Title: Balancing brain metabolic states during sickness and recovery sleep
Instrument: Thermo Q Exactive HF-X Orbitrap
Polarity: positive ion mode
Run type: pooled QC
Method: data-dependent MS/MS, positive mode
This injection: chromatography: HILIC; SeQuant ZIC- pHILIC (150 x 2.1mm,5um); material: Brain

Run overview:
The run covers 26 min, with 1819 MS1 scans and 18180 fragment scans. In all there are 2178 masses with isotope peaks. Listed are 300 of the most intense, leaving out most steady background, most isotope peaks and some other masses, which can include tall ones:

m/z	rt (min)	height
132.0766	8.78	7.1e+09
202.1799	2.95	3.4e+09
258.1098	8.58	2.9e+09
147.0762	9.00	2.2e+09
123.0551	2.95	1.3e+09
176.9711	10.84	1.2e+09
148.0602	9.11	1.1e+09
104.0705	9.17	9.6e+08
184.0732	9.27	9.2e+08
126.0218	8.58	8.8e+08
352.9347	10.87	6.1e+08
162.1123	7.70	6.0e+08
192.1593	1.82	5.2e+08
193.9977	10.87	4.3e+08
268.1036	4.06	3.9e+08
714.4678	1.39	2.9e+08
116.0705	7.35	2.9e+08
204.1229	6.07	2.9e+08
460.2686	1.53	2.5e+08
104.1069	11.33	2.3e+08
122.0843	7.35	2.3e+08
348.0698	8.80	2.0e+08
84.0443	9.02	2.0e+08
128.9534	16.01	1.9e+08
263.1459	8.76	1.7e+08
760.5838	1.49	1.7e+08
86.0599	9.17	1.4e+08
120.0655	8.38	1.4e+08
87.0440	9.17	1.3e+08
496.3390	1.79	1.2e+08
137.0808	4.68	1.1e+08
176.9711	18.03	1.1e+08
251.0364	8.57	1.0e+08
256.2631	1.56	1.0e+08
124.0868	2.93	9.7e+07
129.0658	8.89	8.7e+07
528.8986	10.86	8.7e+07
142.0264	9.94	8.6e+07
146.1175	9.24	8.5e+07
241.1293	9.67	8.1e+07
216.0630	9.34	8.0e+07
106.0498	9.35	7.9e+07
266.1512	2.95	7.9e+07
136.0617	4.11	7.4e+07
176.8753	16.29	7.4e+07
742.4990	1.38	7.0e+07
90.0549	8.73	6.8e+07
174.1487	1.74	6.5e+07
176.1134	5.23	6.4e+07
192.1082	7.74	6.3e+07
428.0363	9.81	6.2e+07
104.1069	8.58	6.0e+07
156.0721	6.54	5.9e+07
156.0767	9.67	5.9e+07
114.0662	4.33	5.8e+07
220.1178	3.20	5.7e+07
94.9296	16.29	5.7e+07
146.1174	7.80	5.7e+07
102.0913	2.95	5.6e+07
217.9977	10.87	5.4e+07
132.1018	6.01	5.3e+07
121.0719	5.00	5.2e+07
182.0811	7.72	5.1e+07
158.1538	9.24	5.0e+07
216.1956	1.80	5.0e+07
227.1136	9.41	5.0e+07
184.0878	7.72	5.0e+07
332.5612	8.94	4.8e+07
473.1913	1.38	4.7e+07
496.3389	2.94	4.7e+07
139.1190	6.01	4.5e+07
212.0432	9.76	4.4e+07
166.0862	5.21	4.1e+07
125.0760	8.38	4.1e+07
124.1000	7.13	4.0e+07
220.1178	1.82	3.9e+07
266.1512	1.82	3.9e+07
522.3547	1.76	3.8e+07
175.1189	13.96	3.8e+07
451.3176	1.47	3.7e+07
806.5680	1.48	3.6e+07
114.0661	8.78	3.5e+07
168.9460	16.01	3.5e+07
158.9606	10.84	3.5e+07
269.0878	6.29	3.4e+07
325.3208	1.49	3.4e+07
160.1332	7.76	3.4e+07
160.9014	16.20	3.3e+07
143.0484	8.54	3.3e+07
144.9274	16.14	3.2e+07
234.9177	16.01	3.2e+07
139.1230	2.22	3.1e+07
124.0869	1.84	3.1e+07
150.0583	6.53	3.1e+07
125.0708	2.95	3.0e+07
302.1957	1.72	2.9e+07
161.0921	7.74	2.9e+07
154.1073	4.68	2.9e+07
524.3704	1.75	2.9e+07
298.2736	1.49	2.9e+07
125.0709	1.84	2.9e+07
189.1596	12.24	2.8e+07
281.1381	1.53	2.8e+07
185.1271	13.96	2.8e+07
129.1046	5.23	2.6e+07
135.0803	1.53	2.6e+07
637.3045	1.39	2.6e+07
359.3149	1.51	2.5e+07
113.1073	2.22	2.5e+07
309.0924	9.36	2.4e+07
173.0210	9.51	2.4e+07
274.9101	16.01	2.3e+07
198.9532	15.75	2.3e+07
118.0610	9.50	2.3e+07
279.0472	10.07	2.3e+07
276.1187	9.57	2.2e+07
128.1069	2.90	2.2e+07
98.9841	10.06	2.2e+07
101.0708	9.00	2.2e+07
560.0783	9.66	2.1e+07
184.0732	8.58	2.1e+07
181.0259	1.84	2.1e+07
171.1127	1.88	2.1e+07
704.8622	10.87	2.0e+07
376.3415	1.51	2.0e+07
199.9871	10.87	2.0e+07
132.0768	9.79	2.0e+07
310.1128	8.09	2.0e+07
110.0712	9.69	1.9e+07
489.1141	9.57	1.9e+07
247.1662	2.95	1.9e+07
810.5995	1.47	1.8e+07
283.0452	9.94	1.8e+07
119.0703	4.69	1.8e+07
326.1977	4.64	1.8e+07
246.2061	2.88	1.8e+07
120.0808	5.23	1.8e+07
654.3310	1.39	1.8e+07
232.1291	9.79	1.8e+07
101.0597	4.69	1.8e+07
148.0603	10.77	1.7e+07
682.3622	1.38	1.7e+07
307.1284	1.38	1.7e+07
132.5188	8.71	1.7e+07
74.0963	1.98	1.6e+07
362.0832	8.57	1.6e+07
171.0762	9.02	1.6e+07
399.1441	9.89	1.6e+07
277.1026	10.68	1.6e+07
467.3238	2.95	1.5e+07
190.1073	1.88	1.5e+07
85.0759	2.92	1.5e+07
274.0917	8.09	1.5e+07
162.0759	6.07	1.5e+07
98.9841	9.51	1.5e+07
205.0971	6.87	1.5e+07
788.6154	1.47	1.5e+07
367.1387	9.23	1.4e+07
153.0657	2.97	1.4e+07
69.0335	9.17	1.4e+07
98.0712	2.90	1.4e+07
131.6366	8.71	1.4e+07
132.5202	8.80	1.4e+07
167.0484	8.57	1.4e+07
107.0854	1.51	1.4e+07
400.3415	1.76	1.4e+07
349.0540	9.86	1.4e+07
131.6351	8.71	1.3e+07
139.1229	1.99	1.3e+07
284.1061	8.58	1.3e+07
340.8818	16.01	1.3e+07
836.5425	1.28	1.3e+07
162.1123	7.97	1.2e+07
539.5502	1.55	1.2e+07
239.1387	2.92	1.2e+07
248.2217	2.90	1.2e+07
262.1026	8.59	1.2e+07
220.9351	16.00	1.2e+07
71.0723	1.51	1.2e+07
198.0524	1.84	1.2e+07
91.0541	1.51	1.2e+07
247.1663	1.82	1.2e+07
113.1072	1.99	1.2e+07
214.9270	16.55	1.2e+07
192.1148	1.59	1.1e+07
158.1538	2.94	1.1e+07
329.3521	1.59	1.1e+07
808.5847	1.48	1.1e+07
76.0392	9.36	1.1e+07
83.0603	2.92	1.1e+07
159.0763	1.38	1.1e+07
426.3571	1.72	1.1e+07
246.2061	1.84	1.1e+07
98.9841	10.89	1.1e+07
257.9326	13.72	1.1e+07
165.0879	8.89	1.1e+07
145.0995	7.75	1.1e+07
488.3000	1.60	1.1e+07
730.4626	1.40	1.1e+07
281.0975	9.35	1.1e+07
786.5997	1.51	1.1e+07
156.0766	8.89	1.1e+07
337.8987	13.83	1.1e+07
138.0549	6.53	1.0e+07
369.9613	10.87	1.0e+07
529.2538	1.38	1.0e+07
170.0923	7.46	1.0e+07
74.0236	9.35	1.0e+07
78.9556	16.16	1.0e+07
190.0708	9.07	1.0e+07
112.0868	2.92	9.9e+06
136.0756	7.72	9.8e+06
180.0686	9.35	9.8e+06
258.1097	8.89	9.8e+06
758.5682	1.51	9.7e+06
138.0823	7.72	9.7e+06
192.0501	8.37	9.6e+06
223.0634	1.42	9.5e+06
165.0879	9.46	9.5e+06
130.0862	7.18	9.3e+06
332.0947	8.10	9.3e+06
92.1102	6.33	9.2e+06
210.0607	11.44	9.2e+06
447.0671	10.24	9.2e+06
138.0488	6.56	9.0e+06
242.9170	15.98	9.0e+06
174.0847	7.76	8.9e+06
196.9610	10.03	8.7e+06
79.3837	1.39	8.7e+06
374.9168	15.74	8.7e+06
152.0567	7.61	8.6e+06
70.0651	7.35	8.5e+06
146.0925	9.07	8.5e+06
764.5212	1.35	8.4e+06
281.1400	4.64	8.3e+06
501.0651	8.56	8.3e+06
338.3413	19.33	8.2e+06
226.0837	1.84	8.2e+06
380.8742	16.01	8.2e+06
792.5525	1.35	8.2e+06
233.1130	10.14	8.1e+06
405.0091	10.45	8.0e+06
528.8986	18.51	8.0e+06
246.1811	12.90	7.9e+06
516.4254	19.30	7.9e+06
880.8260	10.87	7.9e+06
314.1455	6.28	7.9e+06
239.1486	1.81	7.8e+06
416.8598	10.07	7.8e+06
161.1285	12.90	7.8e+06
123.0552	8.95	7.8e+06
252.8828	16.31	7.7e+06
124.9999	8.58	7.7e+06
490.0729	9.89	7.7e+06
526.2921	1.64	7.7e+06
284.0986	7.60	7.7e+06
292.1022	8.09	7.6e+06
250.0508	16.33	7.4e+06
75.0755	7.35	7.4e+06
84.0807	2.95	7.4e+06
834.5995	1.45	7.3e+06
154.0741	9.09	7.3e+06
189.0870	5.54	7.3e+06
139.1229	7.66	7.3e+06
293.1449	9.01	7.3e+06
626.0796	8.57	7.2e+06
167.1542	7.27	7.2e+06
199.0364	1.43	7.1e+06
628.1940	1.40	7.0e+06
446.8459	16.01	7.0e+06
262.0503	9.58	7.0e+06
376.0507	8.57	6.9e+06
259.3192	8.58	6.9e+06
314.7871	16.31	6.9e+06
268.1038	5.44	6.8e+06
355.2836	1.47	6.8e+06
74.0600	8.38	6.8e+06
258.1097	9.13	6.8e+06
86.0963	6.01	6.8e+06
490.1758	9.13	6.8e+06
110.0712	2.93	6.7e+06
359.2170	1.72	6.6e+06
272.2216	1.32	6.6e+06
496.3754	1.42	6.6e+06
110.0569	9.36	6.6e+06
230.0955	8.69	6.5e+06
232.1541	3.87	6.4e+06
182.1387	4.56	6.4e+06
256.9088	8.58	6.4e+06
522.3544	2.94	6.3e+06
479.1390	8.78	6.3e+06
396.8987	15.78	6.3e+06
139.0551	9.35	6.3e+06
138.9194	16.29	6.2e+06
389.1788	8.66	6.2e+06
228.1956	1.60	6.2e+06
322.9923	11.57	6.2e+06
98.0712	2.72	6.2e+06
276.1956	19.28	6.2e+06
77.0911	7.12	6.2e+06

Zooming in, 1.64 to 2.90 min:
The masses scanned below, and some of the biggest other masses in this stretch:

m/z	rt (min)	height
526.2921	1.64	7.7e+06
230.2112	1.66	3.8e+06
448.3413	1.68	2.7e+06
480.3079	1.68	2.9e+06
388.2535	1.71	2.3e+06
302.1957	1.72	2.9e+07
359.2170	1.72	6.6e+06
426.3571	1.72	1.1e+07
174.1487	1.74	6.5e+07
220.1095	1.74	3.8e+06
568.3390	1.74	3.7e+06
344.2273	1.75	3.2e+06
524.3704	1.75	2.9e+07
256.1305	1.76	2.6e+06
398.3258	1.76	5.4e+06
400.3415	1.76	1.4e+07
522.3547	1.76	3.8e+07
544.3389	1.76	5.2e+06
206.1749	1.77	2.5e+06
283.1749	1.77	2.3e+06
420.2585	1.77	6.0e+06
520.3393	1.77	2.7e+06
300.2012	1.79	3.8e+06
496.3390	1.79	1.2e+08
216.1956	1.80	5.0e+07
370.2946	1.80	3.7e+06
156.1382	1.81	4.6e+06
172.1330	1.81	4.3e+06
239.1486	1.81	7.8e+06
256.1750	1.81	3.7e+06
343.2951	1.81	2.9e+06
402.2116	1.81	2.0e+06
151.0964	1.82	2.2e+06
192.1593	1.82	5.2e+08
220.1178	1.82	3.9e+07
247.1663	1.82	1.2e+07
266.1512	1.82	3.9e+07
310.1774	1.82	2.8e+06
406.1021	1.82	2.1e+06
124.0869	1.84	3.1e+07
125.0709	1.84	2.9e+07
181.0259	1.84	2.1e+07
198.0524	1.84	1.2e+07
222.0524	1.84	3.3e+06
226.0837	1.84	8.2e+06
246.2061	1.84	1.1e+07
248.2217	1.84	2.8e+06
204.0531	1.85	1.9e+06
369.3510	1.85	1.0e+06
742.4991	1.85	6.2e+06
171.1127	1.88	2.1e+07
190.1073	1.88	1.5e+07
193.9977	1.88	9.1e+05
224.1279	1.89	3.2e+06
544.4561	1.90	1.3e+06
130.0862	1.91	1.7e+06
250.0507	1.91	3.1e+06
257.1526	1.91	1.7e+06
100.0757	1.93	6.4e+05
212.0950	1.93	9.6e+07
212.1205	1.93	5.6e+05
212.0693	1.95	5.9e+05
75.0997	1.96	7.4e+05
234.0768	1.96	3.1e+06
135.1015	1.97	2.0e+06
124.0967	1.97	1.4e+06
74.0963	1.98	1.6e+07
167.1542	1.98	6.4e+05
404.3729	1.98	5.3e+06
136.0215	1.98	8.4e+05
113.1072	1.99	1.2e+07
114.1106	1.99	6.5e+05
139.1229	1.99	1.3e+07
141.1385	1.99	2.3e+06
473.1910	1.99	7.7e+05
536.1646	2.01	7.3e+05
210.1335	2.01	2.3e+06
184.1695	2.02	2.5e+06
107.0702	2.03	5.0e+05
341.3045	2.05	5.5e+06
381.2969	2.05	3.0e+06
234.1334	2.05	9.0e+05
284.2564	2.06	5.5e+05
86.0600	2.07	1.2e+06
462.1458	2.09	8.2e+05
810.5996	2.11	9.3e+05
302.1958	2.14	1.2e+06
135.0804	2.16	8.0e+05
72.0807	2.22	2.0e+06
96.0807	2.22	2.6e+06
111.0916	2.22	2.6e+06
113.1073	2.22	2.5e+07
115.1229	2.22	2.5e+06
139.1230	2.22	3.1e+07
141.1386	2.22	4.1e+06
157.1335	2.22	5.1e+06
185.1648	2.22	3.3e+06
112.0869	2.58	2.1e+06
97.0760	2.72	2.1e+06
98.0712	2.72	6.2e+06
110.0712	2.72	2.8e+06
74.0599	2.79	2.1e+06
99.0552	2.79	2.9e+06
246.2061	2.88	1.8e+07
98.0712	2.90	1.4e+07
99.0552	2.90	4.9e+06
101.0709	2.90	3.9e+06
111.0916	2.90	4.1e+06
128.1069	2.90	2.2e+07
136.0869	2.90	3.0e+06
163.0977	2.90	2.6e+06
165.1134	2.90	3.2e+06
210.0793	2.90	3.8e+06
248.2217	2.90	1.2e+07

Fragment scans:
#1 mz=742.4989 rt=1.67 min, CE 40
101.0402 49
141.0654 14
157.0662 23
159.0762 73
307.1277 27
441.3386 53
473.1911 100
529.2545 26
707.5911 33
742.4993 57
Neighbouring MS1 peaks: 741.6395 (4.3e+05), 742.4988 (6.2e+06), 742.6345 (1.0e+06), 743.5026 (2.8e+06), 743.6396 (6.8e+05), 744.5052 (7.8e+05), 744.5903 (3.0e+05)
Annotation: Low-mass fragments fit 159.0762 C6H11N2O3+, 141.0654 C6H9N2O2+.

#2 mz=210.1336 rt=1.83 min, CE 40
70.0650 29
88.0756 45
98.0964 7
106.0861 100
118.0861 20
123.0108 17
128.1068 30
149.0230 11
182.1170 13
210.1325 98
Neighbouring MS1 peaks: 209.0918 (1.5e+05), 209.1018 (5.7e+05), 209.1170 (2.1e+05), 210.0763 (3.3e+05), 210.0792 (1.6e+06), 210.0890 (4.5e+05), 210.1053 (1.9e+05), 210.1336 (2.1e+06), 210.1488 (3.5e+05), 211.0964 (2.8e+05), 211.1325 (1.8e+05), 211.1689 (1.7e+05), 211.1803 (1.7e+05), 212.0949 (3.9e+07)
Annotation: Likely bis-tris, OCCN(CCO)C(CO)(CO)CO or a close isomer (C8H19NO5, [M+H]+). (p = 0.77) Class: Organonitrogen compounds. The spectrum may be mixed.
Peaks: 210.1325 C8H20NO5+ precursor; 128.1068 C7H14NO+; 118.0861 C5H12NO2+ loss of C3H8O3; 106.0861 C4H12NO2+; 98.0964 C6H12N+; 88.0756 C4H10NO+; 70.0650 C4H8N+
Structure candidates for C8H19NO5 [M+H]+, most likely first: bis-tris, OCCN(CCO)C(CO)(CO)CO (42%); not listed (58%)

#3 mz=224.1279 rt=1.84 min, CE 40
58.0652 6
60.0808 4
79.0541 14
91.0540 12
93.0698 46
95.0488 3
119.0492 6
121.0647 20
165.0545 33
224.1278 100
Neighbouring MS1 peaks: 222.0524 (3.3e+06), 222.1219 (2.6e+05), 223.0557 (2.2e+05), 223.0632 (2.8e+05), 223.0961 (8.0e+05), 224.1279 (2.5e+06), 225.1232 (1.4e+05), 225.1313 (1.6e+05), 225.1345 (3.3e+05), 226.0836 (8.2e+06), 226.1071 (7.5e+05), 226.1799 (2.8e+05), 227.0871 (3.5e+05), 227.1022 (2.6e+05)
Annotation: The ion is C12H18NO3+. (p = 1.00).
Peaks: 224.1278 C12H18NO3+ precursor; 165.0545 C9H9O3+ loss of C3H9N; 121.0647 C8H9O+; 119.0492 C8H7O+; 95.0488 C6H7O+; 93.0698 C7H9+; 91.0540 C7H7+; 79.0541 C6H7+; 60.0808 C3H10N+; 58.0652 C3H8N+
Structure candidates for C12H18NO3 [M]+, most likely first: tyrosine betaine, C[N+](C)(C)C(Cc1ccc(O)cc1)C(=O)O (10%); C[N+](C)(C)CC(OC(=O)O)c1ccccc1 (in silico) (5%); not listed (85%)

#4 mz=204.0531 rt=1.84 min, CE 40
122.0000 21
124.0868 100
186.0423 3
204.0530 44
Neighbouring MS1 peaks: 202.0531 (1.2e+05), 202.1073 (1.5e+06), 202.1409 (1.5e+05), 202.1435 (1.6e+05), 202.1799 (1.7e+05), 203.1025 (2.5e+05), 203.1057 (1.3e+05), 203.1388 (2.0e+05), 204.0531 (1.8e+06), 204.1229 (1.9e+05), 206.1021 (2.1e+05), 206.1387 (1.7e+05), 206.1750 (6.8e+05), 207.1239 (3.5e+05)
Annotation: Ion C8H11KN3O+, likely [M+K]+ of C8H11N3O; structure open. This ion alone may not settle the call. (p = 0.81).
Peaks: 204.0530 C8H11KN3O+ precursor; 124.0868 C6H10N3+ loss of C2HKO; 122.0000 C4H5KNO+ loss of C4H6N2

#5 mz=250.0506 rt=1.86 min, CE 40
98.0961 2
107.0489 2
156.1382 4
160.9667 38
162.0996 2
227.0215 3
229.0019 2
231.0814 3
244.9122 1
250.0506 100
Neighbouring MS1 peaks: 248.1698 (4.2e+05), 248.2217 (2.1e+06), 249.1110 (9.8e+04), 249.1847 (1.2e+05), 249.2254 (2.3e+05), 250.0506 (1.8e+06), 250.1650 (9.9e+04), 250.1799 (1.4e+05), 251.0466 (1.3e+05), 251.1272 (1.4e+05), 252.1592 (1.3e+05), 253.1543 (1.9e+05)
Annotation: The ion is C7H17KNO4S+. This ion alone may not settle the call. (p = 0.92).
Peaks: 250.0506 C7H17KNO4S+ precursor; 160.9667 C3H6KO3S+ loss of C4H11NO; 107.0489 C7H7O+; 98.0961 C6H12N+

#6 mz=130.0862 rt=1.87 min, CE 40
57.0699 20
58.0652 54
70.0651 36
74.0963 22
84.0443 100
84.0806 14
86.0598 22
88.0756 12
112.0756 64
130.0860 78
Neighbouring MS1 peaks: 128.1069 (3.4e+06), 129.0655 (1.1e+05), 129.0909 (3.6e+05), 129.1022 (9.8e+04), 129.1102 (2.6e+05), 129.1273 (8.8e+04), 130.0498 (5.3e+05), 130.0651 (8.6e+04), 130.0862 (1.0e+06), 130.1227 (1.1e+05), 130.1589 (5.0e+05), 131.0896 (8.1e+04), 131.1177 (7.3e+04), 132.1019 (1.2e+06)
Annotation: Ion C6H12NO2+, likely [M+H]+ of C6H11NO2; structure open. (p = 0.81) The spectrum may be mixed.
Peaks: 130.0860 C6H12NO2+ precursor; 112.0756 C6H10NO+ loss of H2O; 88.0756 C4H10NO+ loss of C2H2O; 86.0598 C4H8NO+ loss of C2H4O; 84.0806 C5H10N+ loss of CH2O2; 84.0443 C4H6NO+ loss of C2H6O; 74.0963 C4H12N+ loss of C2O2; 70.0651 C4H8N+ loss of C2H4O2; 58.0652 C3H8N+ loss of C3H4O2; 57.0699 C4H9+ loss of C2H3NO2

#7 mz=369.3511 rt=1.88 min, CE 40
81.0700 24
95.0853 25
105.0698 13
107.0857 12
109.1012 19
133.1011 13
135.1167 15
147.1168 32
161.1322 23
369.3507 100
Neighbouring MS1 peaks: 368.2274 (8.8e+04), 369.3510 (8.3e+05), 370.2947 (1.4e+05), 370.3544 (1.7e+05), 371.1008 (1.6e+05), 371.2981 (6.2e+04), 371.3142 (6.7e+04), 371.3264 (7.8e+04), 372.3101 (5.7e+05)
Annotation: The ion is C27H45+. (p = 1.00).
Peaks: 369.3507 C27H45+ precursor; 161.1322 C12H17+; 147.1168 C11H15+; 135.1167 C10H15+; 133.1011 C10H13+; 109.1012 C8H13+; 107.0857 C8H11+; 105.0698 C8H9+; 95.0853 C7H11+; 81.0700 C6H9+

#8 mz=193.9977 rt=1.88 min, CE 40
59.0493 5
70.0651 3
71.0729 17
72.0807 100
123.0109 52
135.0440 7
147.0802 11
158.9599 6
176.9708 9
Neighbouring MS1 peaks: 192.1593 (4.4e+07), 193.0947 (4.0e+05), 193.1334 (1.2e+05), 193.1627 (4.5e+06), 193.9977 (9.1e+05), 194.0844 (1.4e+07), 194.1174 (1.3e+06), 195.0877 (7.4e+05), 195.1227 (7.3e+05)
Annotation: Ion CH10NO6P2+, likely [M+NH4]+ of CH6O6P2; structure open. Much of the strong signal is not assigned to this ion. The spectrum may be mixed.

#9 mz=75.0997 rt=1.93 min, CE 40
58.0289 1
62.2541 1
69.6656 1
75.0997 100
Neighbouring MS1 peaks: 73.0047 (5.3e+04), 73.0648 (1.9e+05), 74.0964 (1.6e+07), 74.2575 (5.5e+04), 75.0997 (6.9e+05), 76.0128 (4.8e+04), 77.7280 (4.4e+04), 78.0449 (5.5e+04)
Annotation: Tentative composition C4H12N+. The selected precursor is its M+1 isotope peak.

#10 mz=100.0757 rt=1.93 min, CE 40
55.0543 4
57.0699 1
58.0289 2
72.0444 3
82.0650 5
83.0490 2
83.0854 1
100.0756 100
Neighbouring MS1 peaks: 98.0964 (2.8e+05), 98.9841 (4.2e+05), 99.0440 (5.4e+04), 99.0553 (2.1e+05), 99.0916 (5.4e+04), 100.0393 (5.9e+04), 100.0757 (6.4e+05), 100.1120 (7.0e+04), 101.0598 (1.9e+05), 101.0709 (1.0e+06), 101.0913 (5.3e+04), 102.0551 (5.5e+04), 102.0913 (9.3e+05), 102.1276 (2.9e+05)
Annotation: The ion is C5H10NO+. (p = 0.99).
Peaks: 100.0756 C5H10NO+ precursor; 83.0490 C5H7O+ loss of NH3; 82.0650 C5H8N+ loss of H2O; 72.0444 C3H6NO+ loss of C2H4; 58.0289 C2H4NO+ loss of C3H6; 57.0699 C4H9+ loss of HNCO; 55.0543 C4H7+ loss of CH3NO

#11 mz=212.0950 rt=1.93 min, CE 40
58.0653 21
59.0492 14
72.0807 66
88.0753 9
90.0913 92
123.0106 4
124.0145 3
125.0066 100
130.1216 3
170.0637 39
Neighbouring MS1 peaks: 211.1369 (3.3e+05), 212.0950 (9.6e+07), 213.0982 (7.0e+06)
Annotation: Ion C7H18NO4S+, likely [M+H]+ of C7H17NO4S; structure open. (p = 0.74). Class: Organic sulfonic acids and derivatives.
Peaks: 90.0913 C4H12NO+; 88.0753 C4H10NO+; 72.0807 C4H10N+; 59.0492 C3H7O+; 58.0653 C3H8N+
Structure candidates for C7H17NO4S [M+H]+, most likely first: C[N+](C)(CCO)CCCS(=O)(=O)[O-] (34%); CCN(CCO)CCCS(=O)(=O)O (in silico) (4%); not listed (62%)

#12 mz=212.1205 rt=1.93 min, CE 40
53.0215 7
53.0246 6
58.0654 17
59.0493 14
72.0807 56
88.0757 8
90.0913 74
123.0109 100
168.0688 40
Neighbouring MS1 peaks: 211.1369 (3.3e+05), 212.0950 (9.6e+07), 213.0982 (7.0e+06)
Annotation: Low-mass fragments fit 72.0807 C4H10N+, 58.0654 C3H8N+. The spectrum may be mixed.

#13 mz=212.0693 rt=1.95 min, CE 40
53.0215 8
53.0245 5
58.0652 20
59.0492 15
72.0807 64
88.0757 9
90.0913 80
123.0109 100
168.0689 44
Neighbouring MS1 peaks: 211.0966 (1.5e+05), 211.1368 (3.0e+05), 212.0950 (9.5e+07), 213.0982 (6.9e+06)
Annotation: Low-mass fragments fit 90.0913 C4H12NO+, 88.0757 C4H10NO+, 72.0807 C4H10N+, 59.0492 C3H7O+, 58.0652 C3H8N+. Formula candidates: C5H14N3O4S+ 0.09. The spectrum may be mixed.

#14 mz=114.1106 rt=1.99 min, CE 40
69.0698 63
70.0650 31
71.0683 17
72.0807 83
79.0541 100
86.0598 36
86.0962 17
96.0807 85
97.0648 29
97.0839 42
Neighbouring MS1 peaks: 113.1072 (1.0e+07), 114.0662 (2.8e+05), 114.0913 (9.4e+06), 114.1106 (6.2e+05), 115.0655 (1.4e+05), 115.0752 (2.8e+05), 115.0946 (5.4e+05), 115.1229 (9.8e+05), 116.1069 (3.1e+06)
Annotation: The ion is C6H13N2+. The selected precursor is its M+1 isotope peak. (p = 0.98) The spectrum may be mixed.

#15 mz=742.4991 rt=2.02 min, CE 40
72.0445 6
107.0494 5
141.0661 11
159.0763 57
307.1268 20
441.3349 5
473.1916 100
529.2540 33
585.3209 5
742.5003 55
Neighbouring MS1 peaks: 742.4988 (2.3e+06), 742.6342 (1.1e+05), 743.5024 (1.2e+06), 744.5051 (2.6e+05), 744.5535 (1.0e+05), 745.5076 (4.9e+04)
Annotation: Tentative composition C42H68N3O8+. (p = 0.66).
Peaks: 742.5003 C42H68N3O8+ precursor; 529.2540 C28H37N2O8+; 473.1916 C24H29N2O8+; 441.3349 C29H45O3+; 159.0763 C6H11N2O3+; 141.0661 C6H9N2O2+; 107.0494 C7H7O+; 72.0445 C3H6NO+

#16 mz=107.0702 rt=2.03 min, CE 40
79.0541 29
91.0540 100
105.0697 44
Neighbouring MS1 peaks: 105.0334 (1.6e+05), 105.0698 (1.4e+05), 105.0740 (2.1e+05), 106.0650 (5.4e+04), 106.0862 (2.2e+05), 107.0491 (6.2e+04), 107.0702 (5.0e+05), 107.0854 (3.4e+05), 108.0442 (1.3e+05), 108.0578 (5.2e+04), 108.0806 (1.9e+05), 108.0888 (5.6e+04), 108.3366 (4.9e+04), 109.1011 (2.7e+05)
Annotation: Ion C4H11O3+, likely [M+H]+ of C4H10O3; structure open. Much of the strong signal is not assigned to this ion.

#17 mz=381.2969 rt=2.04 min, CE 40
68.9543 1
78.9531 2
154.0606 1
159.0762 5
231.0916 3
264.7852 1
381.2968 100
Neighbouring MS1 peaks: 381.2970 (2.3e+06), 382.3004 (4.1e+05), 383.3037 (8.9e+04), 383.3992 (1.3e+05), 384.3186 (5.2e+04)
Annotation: Tentative composition C21H42NaO4+. This ion alone may not settle the call.

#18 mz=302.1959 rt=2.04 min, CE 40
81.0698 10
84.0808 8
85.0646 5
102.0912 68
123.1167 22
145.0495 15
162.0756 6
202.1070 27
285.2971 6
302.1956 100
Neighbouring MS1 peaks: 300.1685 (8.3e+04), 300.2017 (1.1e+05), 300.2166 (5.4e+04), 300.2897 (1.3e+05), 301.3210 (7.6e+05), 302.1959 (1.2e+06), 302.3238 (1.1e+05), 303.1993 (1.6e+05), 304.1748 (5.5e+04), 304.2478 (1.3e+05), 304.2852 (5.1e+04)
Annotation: Tentatively CC1(C)CC(OC(=O)CCC(=O)O)CC(C)(C)N1CCO or a related isomer (C15H27NO5, [M+H]+). (p = 0.51).
Peaks: 302.1956 C15H28NO5+ precursor; 202.1070 C9H16NO4+; 162.0756 C6H12NO4+; 145.0495 C6H9O4+; 123.1167 C9H15+; 102.0912 C5H12NO+; 85.0646 C5H9O+; 84.0808 C5H10N+; 81.0698 C6H9+

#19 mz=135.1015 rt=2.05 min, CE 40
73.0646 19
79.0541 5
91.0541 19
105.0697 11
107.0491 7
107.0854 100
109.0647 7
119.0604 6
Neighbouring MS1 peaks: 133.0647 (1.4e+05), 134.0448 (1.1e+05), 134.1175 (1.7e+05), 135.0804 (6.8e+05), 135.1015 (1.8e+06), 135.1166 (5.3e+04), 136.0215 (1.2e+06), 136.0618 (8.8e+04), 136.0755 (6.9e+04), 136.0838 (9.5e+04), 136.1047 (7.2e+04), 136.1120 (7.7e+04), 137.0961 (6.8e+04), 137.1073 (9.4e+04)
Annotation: Tentative composition C6H15O3+. Much of the strong signal is not assigned to this ion.

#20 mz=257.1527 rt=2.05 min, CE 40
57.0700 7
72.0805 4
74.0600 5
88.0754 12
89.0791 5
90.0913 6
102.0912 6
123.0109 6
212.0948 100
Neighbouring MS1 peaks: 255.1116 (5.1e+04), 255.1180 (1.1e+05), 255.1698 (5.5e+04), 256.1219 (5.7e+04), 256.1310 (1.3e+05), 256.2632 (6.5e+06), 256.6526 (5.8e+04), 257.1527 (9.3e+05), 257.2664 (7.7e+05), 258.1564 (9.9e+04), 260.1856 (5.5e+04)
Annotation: Precursor loses C2H7N to 212.0948. Low-mass fragments fit 90.0913 C4H12NO+, 57.0700 C4H9+.

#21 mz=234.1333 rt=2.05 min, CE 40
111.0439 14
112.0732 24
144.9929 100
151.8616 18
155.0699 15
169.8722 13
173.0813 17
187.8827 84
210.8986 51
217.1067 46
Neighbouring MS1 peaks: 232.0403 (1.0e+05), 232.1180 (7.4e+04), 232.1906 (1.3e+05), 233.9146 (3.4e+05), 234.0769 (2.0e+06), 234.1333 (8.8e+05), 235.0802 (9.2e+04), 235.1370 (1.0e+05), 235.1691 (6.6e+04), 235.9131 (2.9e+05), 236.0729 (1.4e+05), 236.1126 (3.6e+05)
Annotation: Reads as inorganic or metal-containing ion. This scan alone may not settle the call. (p = 0.78) The spectrum may be mixed.

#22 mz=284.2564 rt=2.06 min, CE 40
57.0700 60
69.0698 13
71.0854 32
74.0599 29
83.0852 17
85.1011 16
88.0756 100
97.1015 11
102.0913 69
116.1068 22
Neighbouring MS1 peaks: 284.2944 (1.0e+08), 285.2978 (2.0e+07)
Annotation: Low-mass fragments fit 116.1068 C6H14NO+, 102.0913 C5H12NO+, 88.0756 C4H10NO+, 85.1011 C6H13+, 83.0852 C6H11+, 74.0599 C3H8NO+, 71.0854 C5H11+, 69.0698 C5H9+, 57.0700 C4H9+. The spectrum may be mixed.

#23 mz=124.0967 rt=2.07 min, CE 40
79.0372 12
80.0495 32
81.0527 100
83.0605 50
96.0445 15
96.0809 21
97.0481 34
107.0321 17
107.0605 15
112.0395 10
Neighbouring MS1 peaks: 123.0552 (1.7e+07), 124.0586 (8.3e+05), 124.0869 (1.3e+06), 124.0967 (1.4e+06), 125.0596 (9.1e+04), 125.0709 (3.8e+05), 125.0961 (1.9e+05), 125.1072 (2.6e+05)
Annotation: Tentative composition C4H14NO3+. This ion alone may not settle the call. The spectrum may be mixed.

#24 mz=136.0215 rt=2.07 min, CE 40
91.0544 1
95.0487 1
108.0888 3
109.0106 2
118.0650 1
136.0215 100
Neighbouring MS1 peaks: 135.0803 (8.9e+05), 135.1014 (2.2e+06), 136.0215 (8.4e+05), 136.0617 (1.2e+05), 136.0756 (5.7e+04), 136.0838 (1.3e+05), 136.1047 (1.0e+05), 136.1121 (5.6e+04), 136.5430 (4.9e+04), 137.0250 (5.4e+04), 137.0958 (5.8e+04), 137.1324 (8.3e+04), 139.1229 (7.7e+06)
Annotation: Tentative composition C7H6NS+.

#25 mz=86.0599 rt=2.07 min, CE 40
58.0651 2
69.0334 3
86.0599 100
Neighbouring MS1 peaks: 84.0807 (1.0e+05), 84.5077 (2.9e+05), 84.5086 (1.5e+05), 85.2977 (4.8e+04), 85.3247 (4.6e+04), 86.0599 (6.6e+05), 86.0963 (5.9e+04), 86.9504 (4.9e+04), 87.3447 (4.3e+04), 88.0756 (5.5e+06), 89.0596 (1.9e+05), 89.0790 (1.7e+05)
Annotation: Ion C4H8NO+, likely [M+H]+ of C4H7NO; structure open. (p = 0.87).
Peaks: 86.0599 C4H8NO+ precursor; 69.0334 C4H5O+ loss of NH3; 58.0651 C3H8N+ loss of CO

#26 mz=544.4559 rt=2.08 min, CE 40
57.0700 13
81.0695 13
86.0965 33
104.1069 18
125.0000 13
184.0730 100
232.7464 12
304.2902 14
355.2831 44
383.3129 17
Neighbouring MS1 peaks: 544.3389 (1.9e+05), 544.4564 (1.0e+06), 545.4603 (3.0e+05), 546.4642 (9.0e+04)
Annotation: Low-mass fragments fit 104.1069 C5H14NO+, 86.0965 C5H12N+, 81.0695 C6H9+, 57.0700 C4H9+. Commonly read as 104.1069 (choline), though other structures fit.

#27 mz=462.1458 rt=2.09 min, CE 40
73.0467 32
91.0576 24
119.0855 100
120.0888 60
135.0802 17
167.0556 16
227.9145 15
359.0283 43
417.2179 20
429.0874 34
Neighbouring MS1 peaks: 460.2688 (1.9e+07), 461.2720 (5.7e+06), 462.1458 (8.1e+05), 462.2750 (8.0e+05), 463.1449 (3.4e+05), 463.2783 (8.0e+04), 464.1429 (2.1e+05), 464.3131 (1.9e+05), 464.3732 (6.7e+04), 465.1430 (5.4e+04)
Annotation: Reads as siloxane background ion. (p = 0.95)

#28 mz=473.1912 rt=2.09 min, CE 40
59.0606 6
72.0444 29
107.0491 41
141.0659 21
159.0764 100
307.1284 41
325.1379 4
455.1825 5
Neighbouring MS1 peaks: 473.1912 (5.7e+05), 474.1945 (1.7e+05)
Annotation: Ion C24H29N2O8+, likely [M+H]+ of C24H28N2O8; structure open. (p = 0.78).
Peaks: 455.1825 C24H27N2O7+ loss of H2O; 325.1379 C15H21N2O6+; 307.1284 C15H19N2O5+; 159.0764 C6H11N2O3+; 141.0659 C6H9N2O2+; 107.0491 C7H7O+; 72.0444 C3H6NO+; 59.0606 C2H7N2+
Structure candidates for C24H28N2O8 [M+H]+, most likely first: O=C(CCc1ccc(O)cc1)OCCNC(=O)C(=O)NCCOC(=O)CCc1ccc(O)cc1 (in silico) (20%); not listed (80%)

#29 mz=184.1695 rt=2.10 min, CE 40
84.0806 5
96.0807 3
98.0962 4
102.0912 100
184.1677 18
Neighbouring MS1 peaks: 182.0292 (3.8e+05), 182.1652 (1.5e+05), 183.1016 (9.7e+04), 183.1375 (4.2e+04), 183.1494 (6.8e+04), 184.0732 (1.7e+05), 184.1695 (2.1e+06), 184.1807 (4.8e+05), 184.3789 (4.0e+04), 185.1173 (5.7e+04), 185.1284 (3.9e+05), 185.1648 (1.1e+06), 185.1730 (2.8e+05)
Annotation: Ion C11H22NO+, likely [M+H]+ of C11H21NO; structure open. (p = 0.92).
Peaks: 184.1677 C11H22NO+ precursor; 102.0912 C5H12NO+ loss of C6H10; 84.0806 C5H10N+

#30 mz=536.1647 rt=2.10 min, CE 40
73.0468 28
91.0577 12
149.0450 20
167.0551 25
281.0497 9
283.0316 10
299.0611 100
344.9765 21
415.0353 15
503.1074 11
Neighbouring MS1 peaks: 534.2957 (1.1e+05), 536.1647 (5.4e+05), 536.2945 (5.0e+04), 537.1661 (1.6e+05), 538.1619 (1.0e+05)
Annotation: Reads as siloxane background ion. (p = 0.95)

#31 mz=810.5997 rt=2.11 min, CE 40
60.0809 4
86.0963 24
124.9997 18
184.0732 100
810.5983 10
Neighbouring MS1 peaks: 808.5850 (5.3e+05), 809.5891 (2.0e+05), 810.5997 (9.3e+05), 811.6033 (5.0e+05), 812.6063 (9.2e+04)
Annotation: phosphatidylcholine; PC 38:4; C46H84NO8P; [M+H]+.
Peaks: 810.5983 C46H85NO8P+ precursor; 184.0732 C5H15NO4P+; 124.9997 C2H6O4P+; 86.0963 C5H12N+

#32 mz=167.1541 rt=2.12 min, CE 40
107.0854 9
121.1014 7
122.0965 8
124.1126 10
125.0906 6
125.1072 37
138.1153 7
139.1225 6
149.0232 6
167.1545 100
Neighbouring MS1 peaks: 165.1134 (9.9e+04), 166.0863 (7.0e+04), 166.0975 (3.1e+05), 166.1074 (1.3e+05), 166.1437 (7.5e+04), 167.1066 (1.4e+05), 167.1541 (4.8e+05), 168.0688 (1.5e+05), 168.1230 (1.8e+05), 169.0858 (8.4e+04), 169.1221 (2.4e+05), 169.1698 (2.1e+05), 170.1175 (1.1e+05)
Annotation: The ion is C10H19N2+. (p = 0.98).
Peaks: 167.1545 C10H19N2+ precursor; 139.1225 C8H15N2+ loss of C2H4; 125.1072 C7H13N2+ loss of C3H6; 124.1126 C8H14N+ loss of C2H5N; 122.0965 C8H12N+ loss of C2H7N; 121.1014 C9H13+ loss of CH6N2; 107.0854 C8H11+ loss of C2H8N2

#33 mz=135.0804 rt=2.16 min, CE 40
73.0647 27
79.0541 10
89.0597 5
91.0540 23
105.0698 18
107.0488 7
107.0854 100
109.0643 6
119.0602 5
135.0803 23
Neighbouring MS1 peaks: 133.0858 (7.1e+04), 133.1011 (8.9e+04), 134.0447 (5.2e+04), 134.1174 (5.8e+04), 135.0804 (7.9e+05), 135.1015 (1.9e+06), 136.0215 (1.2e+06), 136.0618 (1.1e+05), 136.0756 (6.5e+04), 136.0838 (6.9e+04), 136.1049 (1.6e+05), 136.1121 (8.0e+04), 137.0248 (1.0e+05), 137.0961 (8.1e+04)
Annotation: The ion is C9H11O+. (p = 1.00).
Peaks: 135.0803 C9H11O+ precursor; 109.0643 C7H9O+ loss of C2H2; 107.0854 C8H11+ loss of CO; 107.0488 C7H7O+ loss of C2H4; 105.0698 C8H9+ loss of CH2O; 91.0540 C7H7+ loss of C2H4O; 79.0541 C6H7+ loss of C3H4O

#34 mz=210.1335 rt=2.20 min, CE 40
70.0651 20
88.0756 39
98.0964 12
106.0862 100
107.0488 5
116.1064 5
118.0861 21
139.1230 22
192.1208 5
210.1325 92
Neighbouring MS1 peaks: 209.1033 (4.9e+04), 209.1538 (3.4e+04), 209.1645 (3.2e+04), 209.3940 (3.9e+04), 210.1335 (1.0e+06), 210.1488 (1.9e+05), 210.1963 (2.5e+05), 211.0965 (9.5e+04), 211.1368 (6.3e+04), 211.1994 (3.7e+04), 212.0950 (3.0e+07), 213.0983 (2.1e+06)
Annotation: The ion is C8H20NO5+. (p = 1.00). Class: Organonitrogen compounds.
Peaks: 210.1325 C8H20NO5+ precursor; 118.0861 C5H12NO2+ loss of C3H8O3; 116.1064 C6H14NO+ loss of C2H6O4; 107.0488 C7H7O+; 106.0862 C4H12NO2+; 98.0964 C6H12N+; 88.0756 C4H10NO+; 70.0651 C4H8N+

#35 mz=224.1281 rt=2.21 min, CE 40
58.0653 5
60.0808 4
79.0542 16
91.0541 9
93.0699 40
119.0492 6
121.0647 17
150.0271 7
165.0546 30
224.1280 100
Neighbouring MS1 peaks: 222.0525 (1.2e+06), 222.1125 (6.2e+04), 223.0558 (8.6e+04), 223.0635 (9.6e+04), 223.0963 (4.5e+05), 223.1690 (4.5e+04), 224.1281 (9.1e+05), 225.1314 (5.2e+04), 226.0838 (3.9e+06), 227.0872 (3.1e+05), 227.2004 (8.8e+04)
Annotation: The ion is C12H18NO3+. (p = 1.00).
Peaks: 224.1280 C12H18NO3+ precursor; 165.0546 C9H9O3+ loss of C3H9N; 121.0647 C8H9O+; 119.0492 C8H7O+; 93.0699 C7H9+; 91.0541 C7H7+; 79.0542 C6H7+; 60.0808 C3H10N+; 58.0653 C3H8N+
Structure candidates for C12H18NO3 [M]+, most likely first: tyrosine betaine, C[N+](C)(C)C(Cc1ccc(O)cc1)C(=O)O (10%); C[N+](C)(C)CC(OC(=O)O)c1ccccc1 (in silico) (5%); not listed (85%)

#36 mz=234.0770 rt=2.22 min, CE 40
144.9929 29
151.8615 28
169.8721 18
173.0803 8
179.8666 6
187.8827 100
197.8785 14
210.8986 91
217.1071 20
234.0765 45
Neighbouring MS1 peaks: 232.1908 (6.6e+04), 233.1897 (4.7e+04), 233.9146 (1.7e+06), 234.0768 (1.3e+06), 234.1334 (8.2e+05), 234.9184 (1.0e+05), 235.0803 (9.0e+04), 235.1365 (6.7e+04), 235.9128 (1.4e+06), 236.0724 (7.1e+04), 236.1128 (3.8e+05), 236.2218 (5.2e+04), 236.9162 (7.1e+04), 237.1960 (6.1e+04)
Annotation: Tentative composition C7H17NNaO4S+. This scan alone may not settle the call. Much of the strong signal is not assigned to this ion. The spectrum may be mixed.

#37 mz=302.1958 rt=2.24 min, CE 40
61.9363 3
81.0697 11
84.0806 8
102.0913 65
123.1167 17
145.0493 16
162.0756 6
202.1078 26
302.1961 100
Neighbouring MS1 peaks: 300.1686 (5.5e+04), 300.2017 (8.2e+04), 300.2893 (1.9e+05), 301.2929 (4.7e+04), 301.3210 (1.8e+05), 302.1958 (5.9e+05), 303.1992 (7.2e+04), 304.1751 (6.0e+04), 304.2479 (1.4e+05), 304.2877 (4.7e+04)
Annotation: The ion is C15H28NO5+. (p = 1.00).
Peaks: 302.1961 C15H28NO5+ precursor; 202.1078 C9H16NO4+; 162.0756 C6H12NO4+; 145.0493 C6H9O4+; 123.1167 C9H15+; 102.0913 C5H12NO+; 84.0806 C5H10N+; 81.0697 C6H9+

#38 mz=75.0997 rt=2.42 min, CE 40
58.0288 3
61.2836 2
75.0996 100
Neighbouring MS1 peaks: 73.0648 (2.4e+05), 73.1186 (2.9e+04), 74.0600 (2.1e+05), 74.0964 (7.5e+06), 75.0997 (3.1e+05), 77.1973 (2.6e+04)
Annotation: Tentative composition C4H12N+. The selected precursor is its M+1 isotope peak.

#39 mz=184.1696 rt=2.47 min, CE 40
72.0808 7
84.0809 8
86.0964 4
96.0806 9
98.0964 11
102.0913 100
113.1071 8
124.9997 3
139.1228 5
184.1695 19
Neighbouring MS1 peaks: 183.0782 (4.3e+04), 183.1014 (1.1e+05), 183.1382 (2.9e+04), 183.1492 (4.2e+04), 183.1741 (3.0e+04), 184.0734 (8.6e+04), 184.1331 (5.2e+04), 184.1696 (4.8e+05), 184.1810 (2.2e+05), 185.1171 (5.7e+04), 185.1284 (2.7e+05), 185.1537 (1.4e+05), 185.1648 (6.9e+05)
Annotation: The ion is C11H22NO+. (p = 1.00).
Peaks: 184.1695 C11H22NO+ precursor; 102.0913 C5H12NO+ loss of C6H10; 98.0964 C6H12N+ loss of C5H10O; 96.0806 C6H10N+ loss of C5H12O; 84.0809 C5H10N+; 72.0808 C4H10N+

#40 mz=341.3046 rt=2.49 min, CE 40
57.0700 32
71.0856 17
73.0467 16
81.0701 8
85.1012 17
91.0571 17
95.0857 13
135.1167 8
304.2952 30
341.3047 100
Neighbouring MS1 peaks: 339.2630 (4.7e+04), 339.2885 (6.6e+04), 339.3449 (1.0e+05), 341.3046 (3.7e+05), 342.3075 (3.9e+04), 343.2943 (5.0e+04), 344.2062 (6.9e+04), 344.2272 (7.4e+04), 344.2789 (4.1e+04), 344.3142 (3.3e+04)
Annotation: The ion is C21H41O3+. (p = 1.00). Class: Glycerolipids. Possibly formed in the source.
Peaks: 341.3047 C21H41O3+ precursor; 135.1167 C10H15+; 95.0857 C7H11+; 85.1012 C6H13+; 81.0701 C6H9+; 71.0856 C5H11+; 57.0700 C4H9+

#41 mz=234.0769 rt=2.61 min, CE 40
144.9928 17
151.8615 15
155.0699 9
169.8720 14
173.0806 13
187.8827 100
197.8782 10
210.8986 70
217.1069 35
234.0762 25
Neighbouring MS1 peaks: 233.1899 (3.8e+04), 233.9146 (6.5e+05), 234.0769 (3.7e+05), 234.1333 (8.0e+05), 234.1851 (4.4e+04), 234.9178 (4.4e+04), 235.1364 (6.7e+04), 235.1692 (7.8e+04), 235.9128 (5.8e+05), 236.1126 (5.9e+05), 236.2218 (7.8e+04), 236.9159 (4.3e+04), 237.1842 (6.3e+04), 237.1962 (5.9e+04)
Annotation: Tentative composition C7H17NNaO4S+. This scan alone may not settle the call. Much of the strong signal is not assigned to this ion. The spectrum may be mixed.

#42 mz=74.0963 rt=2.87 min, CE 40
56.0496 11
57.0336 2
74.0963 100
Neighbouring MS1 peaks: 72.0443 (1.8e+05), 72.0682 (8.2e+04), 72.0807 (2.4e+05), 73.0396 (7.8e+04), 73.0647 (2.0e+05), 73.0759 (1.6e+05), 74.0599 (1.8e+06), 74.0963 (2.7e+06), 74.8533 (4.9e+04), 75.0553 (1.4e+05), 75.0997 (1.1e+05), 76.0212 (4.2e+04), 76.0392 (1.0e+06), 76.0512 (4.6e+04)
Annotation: The ion is C4H12N+.

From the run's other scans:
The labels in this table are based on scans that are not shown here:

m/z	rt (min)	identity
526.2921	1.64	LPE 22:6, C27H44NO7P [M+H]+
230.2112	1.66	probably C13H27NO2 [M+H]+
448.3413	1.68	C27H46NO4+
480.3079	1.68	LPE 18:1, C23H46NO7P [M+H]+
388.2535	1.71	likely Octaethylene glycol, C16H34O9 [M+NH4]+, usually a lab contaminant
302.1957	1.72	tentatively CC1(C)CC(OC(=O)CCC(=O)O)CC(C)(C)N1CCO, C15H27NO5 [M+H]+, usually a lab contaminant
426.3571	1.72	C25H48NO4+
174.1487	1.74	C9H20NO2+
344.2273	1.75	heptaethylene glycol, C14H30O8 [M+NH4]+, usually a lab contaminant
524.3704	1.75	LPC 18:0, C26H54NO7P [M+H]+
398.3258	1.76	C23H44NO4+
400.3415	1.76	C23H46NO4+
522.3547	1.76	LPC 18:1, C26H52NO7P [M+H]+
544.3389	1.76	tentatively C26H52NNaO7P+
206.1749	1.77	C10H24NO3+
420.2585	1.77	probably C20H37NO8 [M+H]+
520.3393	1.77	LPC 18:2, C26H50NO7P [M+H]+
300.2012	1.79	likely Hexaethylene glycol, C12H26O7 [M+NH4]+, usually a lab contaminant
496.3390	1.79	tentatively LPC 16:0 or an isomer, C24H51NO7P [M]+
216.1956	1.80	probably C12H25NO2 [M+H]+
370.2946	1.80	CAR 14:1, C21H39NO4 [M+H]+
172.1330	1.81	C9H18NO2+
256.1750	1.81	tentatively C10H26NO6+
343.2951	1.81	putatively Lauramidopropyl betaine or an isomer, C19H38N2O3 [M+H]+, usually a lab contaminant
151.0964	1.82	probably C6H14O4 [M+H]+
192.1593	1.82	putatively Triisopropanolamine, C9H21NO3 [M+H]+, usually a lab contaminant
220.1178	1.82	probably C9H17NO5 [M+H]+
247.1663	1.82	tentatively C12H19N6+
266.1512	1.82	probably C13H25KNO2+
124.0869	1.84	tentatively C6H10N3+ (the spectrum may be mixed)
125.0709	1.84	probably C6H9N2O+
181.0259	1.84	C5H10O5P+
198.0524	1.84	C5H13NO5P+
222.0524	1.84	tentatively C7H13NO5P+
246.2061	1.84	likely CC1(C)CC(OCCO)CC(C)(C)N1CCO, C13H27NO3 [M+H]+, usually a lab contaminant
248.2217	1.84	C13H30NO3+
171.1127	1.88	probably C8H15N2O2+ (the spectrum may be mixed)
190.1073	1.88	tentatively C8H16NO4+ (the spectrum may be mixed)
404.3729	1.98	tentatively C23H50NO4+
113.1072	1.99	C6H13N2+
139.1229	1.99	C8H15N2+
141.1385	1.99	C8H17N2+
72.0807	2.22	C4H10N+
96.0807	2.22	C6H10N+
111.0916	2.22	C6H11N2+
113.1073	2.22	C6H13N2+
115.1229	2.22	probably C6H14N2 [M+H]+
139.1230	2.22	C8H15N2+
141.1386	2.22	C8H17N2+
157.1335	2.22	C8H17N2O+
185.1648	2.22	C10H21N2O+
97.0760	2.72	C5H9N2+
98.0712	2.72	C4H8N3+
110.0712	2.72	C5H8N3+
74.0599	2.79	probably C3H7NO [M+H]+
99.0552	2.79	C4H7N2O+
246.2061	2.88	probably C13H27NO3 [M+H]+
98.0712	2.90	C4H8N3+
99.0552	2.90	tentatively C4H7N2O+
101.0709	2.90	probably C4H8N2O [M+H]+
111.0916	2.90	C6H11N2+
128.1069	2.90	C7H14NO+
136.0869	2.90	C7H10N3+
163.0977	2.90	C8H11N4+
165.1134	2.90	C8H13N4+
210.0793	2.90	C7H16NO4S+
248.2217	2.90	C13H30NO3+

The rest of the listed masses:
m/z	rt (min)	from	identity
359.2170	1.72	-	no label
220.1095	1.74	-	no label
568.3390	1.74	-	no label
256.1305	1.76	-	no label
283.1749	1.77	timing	probably [M+H]+ of the molecule that gives 300.2012 (likely Hexaethylene glycol), usually a lab contaminant
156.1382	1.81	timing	probably [M+H-2H2O]+ of the molecule that gives 192.1593 (putatively Triisopropanolamine), usually a lab contaminant
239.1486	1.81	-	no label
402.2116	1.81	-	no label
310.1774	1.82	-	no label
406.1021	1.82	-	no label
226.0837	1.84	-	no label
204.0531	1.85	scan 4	probably C8H11N3O [M+K]+
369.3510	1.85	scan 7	C27H45+
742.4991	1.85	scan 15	tentatively C42H68N3O8+
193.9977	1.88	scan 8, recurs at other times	probably CH6O6P2 [M+NH4]+ (the spectrum may be mixed) (perhaps background, or a peak's tail)
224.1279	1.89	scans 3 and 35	C12H18NO3+
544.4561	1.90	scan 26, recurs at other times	no label (perhaps background, or a peak's tail)
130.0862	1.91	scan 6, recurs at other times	probably C6H11NO2 [M+H]+ (the spectrum may be mixed) (perhaps background, or a peak's tail)
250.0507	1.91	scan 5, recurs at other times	probably C7H17KNO4S+ (perhaps background, or a peak's tail)
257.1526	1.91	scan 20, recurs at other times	no label (perhaps background, or a peak's tail)
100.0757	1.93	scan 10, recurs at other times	C5H10NO+ (perhaps background, or a peak's tail)
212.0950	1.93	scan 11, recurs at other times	probably C7H17NO4S [M+H]+ (perhaps background, or a peak's tail)
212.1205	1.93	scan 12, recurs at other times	no label (perhaps background, or a peak's tail)
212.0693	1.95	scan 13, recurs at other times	no label (perhaps background, or a peak's tail)
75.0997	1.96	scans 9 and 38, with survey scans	probably an isotope peak of 74.0963
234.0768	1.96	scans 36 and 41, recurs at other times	tentatively C7H17NNaO4S+ (the spectrum may be mixed) (perhaps background, or a peak's tail)
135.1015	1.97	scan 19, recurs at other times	tentatively C6H15O3+ (the spectrum may be mixed) (perhaps background, or a peak's tail)
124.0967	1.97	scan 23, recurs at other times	tentatively C4H14NO3+ (the spectrum may be mixed) (perhaps background, or a peak's tail)
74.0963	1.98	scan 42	probably C4H12N+
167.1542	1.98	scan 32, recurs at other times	C10H19N2+ (perhaps background, or a peak's tail)
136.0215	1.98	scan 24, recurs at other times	tentatively C7H6NS+ (perhaps background, or a peak's tail)
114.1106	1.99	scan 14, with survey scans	probably an isotope peak of 113.1072
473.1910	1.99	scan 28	probably C24H28N2O8 [M+H]+
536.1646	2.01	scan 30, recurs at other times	probably a siloxane background ion (perhaps background, or a peak's tail)
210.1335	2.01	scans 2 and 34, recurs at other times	likely bis-tris or an isomer, C8H19NO5 [M+H]+ (the spectrum may be mixed), usually a lab contaminant (perhaps background, or a peak's tail)
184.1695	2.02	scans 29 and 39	probably C11H21NO [M+H]+
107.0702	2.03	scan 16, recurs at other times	probably C4H10O3 [M+H]+ (the spectrum may be mixed) (perhaps background, or a peak's tail)
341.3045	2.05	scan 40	C21H41O3+
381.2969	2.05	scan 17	tentatively C21H42NaO4+
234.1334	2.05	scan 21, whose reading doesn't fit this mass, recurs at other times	no label (perhaps background, or a peak's tail)
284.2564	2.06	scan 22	no label
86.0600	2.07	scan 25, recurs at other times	probably C4H7NO [M+H]+ (perhaps background, or a peak's tail)
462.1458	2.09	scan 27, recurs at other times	probably a siloxane background ion (perhaps background, or a peak's tail)
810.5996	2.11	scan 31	PC 38:4, C46H84NO8P [M+H]+
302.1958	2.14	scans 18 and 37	tentatively CC1(C)CC(OC(=O)CCC(=O)O)CC(C)(C)N1CCO or an isomer, C15H27NO5 [M+H]+, usually a lab contaminant
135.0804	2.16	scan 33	C9H11O+
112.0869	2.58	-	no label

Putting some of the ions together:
- At 1.79 min, 2 masses probably come from one molecule, likely Hexaethylene glycol (C12H26O7), usually a lab contaminant: 300.2012 [M+NH4]+ and 283.1749 [M+H]+.
- At 1.82 min, 2 masses probably come from one molecule, putatively Triisopropanolamine (C9H21NO3), usually a lab contaminant: 192.1593 [M+H]+ and 156.1382 [M+H-2H2O]+.